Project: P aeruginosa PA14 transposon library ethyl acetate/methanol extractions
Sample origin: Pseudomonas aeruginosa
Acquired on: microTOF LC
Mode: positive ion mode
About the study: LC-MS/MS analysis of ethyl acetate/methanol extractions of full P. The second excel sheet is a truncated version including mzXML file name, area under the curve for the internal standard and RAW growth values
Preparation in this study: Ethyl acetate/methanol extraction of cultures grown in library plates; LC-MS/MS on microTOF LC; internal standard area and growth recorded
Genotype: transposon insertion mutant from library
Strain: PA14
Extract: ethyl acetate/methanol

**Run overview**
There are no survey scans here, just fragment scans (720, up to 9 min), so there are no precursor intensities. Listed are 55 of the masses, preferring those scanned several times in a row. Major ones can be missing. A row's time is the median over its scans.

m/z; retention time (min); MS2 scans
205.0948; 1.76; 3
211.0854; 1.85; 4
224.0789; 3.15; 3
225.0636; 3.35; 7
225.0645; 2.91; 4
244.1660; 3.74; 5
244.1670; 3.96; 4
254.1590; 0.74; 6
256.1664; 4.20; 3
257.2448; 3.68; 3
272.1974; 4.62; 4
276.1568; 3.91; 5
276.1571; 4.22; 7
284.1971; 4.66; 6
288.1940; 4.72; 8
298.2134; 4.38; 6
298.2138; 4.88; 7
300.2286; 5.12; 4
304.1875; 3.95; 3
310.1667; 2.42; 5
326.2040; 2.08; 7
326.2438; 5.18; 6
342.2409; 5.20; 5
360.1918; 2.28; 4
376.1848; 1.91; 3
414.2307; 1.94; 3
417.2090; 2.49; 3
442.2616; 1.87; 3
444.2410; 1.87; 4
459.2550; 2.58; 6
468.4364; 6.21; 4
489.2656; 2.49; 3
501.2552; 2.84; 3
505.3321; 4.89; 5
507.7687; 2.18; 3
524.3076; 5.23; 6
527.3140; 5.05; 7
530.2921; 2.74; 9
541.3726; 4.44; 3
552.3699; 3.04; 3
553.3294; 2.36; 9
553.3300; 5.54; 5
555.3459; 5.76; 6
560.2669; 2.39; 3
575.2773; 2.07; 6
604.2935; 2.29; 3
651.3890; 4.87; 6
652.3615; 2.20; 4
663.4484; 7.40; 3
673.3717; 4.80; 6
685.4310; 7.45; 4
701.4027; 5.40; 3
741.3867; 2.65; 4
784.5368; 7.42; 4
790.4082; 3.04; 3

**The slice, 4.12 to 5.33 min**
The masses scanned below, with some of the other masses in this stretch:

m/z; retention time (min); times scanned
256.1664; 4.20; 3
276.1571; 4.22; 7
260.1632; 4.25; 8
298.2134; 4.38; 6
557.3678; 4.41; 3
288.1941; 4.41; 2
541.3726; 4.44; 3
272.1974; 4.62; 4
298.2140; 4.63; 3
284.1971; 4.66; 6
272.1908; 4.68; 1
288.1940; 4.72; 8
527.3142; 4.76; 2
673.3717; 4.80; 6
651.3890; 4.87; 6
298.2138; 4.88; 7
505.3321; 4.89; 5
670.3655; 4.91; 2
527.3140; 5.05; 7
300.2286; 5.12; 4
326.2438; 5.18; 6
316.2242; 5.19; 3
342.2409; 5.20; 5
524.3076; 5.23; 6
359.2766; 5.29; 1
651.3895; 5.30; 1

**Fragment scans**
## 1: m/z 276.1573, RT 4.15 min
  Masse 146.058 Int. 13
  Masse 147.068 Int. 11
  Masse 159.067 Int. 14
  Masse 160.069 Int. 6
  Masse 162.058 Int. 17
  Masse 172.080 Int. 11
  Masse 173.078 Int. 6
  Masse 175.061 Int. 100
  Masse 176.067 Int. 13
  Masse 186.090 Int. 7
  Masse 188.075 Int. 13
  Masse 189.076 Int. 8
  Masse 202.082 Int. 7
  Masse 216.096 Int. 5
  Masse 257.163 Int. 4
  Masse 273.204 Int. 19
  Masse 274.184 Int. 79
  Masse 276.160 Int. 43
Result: Likely formula C16H21NO3 ([M+H]+, ion C16H22NO3+).

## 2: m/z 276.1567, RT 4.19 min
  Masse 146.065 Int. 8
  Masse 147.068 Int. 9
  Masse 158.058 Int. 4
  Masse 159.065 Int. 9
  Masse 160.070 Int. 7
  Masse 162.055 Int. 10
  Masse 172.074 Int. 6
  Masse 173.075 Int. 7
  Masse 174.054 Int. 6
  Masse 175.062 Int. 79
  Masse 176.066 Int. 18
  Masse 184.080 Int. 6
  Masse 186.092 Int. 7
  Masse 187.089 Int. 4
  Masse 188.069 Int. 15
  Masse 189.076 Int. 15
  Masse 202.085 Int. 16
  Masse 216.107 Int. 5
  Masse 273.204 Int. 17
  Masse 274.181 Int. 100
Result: Likely formula C16H21NO3 ([M+H]+, ion C16H22NO3+).

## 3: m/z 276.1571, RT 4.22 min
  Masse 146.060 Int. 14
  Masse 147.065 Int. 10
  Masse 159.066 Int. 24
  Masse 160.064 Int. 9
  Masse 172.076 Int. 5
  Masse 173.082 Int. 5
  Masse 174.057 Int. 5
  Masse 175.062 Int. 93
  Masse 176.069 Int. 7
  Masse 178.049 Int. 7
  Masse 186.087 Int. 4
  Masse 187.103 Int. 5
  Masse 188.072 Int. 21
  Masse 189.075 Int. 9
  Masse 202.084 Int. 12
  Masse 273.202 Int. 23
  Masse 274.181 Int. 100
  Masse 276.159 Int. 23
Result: The ion is C16H22NO3+.

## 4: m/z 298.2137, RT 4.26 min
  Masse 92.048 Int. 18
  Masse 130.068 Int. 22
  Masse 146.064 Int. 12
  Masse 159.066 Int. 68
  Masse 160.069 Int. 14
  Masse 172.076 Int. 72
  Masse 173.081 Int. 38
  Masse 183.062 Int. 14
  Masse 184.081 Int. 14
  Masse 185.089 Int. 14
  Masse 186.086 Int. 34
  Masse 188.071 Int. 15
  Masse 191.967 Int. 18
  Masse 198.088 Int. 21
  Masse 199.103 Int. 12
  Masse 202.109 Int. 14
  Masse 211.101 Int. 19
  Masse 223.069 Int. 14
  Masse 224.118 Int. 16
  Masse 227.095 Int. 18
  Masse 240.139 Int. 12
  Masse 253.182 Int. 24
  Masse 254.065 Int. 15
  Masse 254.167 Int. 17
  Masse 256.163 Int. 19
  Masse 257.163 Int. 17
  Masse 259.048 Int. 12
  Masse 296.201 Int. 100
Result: Likely formula C20H27NO ([M+H]+, ion C20H28NO+).

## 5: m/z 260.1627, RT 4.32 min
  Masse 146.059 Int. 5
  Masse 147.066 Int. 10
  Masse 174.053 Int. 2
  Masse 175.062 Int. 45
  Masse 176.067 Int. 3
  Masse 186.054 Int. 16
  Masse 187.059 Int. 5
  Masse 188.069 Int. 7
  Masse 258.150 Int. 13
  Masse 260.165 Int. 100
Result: Likely formula C16H21NO2 ([M+H]+, ion C16H22NO2+). Estimated probability 0.78.
Chance of each structure for C16H21NO2 [M+H]+:
- 2-heptyl-3-hydroxy-4(1H)-Quinolone, CCCCCCCc1nc2ccccc2c(O)c1O (0.38)
- other (0.62)
Assigned peaks:
- 260.165: C16H22NO2+ (precursor)
- 188.069: C11H10NO2+ (C5H12 lost)
- 174.053: C10H8NO2+ (C6H14 lost)
- 146.059: C9H8NO+

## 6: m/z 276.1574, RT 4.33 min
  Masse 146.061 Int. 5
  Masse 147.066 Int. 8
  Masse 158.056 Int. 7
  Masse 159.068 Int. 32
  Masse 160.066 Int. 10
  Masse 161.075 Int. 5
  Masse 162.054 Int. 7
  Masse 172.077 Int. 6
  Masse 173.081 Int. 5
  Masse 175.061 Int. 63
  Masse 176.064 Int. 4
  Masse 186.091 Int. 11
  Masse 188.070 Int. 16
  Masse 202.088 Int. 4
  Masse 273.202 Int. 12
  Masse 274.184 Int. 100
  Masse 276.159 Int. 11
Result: The ion is C16H22NO3+. Estimated probability 0.99. Likely class: Quinolines and derivatives.
Assigned peaks:
- 276.159: C16H22NO3+ (precursor)
- 202.088: C12H12NO2+ (C4H10O lost)
- 188.070: C11H10NO2+ (C5H12O lost)
- 186.091: C12H12NO+ (C4H10O2 lost)
- 172.077: C11H10NO+
- 162.054: C9H8NO2+
- 146.061: C9H8NO+

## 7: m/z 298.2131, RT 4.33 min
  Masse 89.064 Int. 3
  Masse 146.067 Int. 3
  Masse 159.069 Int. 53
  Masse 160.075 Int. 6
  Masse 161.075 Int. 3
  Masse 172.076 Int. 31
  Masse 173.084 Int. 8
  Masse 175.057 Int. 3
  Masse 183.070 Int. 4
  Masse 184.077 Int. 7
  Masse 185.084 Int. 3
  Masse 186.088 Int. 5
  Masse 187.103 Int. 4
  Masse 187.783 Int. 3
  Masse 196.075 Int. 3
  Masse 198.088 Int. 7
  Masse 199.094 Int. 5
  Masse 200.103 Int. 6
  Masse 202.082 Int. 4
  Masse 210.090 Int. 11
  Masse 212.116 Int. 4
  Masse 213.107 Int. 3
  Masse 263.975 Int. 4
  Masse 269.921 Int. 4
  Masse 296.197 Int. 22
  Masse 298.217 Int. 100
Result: Likely formula C20H27NO ([M+H]+, ion C20H28NO+). Estimated probability 0.96. Likely class: Quinolines and derivatives.
Assigned peaks:
- 298.217: C20H28NO+ (precursor)
- 184.077: C12H10NO+
- 172.076: C11H10NO+

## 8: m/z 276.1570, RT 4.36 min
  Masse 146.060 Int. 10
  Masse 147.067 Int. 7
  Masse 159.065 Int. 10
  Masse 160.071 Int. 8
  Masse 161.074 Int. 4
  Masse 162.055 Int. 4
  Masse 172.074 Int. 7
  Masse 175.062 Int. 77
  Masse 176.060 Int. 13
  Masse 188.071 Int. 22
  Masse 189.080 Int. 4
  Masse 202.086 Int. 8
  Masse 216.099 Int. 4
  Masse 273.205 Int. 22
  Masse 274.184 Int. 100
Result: Likely formula C16H21NO3 ([M+H]+, ion C16H22NO3+).

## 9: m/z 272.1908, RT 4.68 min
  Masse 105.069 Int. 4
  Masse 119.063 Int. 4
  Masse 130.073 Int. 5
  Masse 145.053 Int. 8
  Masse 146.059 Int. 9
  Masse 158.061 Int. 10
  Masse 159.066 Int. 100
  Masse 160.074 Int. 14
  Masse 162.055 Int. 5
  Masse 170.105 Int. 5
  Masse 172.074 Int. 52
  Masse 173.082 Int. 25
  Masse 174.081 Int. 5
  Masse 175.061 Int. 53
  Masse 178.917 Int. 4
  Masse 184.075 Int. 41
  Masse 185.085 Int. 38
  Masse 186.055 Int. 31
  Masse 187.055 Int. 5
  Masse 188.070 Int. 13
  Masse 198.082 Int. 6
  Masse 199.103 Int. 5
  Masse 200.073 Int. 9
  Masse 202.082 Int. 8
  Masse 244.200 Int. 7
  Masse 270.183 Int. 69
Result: Probably not a sample metabolite as such: magnesium adduct ion, MgC13H27N3Na+. Estimated probability 0.73.

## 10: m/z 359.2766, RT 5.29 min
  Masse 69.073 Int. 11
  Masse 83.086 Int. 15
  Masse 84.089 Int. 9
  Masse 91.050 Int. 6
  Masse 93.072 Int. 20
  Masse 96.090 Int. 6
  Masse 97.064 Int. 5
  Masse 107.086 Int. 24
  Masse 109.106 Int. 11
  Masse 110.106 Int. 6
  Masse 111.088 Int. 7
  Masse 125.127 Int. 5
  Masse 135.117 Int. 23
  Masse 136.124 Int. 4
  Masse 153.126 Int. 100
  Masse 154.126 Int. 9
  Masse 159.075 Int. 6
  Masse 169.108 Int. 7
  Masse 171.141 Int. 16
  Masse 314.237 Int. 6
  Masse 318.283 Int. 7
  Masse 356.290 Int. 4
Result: Ion formula probably C20H39O5+. A better scan would help confirm this. Estimated probability 0.65.
Assigned peaks:
- 153.126: C10H17O+
- 135.117: C10H15+
- 107.086: C8H11+
- 97.064: C6H9O+
- 93.072: C7H9+
- 83.086: C6H11+

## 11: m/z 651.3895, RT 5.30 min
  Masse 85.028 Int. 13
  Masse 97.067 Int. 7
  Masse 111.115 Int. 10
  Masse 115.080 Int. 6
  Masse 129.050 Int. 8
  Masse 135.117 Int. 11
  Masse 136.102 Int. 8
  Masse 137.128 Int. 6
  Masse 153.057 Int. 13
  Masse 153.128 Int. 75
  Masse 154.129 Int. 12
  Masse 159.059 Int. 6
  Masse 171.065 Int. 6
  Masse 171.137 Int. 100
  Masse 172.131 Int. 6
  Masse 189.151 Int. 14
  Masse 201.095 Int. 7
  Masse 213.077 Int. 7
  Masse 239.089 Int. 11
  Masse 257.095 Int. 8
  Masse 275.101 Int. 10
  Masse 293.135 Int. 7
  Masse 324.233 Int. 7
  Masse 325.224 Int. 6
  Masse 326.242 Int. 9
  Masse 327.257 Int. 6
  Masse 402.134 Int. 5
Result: [M+H]+ of C32H58O13; a weak lead is Rha-Rha-C10-C10, CCCCCCCC(CC(=O)O)OC(=O)CC(CCCCCCC)OC1OC(C)C(O)C(O)C1OC1OC(C)C(O)C(O)C1O or something close to it. Estimated probability 0.58. Likely class: Fatty Acyls.
Assigned peaks:
- 325.224: C15H33O7+
- 257.095: C19H13O+
- 239.089: C12H15O5+
- 213.077: C10H13O5+
- 189.151: C10H21O3+
- 171.137: C10H19O2+
- 171.065: C8H11O4+
- 153.128: C10H17O+
- 135.117: C10H15+
- 111.115: C8H15+
- 85.028: C4H5O2+

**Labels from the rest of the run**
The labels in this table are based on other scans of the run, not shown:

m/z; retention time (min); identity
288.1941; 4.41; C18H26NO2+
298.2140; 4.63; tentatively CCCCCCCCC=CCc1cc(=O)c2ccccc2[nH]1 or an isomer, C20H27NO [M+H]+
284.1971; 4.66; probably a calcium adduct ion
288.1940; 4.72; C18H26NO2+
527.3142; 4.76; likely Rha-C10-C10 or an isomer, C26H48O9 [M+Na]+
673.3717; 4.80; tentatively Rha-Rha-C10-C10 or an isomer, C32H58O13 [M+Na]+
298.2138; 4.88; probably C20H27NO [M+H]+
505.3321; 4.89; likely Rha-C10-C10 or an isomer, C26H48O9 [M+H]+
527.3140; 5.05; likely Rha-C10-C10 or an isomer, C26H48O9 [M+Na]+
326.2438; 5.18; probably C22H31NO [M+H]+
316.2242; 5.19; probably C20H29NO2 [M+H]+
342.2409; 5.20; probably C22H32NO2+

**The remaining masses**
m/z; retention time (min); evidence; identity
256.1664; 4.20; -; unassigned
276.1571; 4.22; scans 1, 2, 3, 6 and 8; probably C16H21NO3 [M+H]+
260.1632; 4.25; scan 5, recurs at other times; probably C16H21NO2 [M+H]+ (perhaps background, or a peak's tail)
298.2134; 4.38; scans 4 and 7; probably C20H27NO [M+H]+
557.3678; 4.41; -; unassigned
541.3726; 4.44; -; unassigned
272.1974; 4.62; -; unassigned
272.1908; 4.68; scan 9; probably a magnesium adduct ion
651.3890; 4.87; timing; probably [M+H]+ of the molecule that gives 673.3717 (tentatively Rha-Rha-C10-C10 or an isomer)
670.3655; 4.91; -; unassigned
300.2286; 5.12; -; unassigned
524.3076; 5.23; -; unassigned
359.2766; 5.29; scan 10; tentatively C20H39O5+
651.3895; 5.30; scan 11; tentatively Rha-Rha-C10-C10 or an isomer, C32H58O13 [M+H]+

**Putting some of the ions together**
- At 4.80 min, 2 masses probably come from one molecule, tentatively Rha-Rha-C10-C10 or an isomer (C32H58O13): 673.3717 [M+Na]+ and 651.3890 [M+H]+.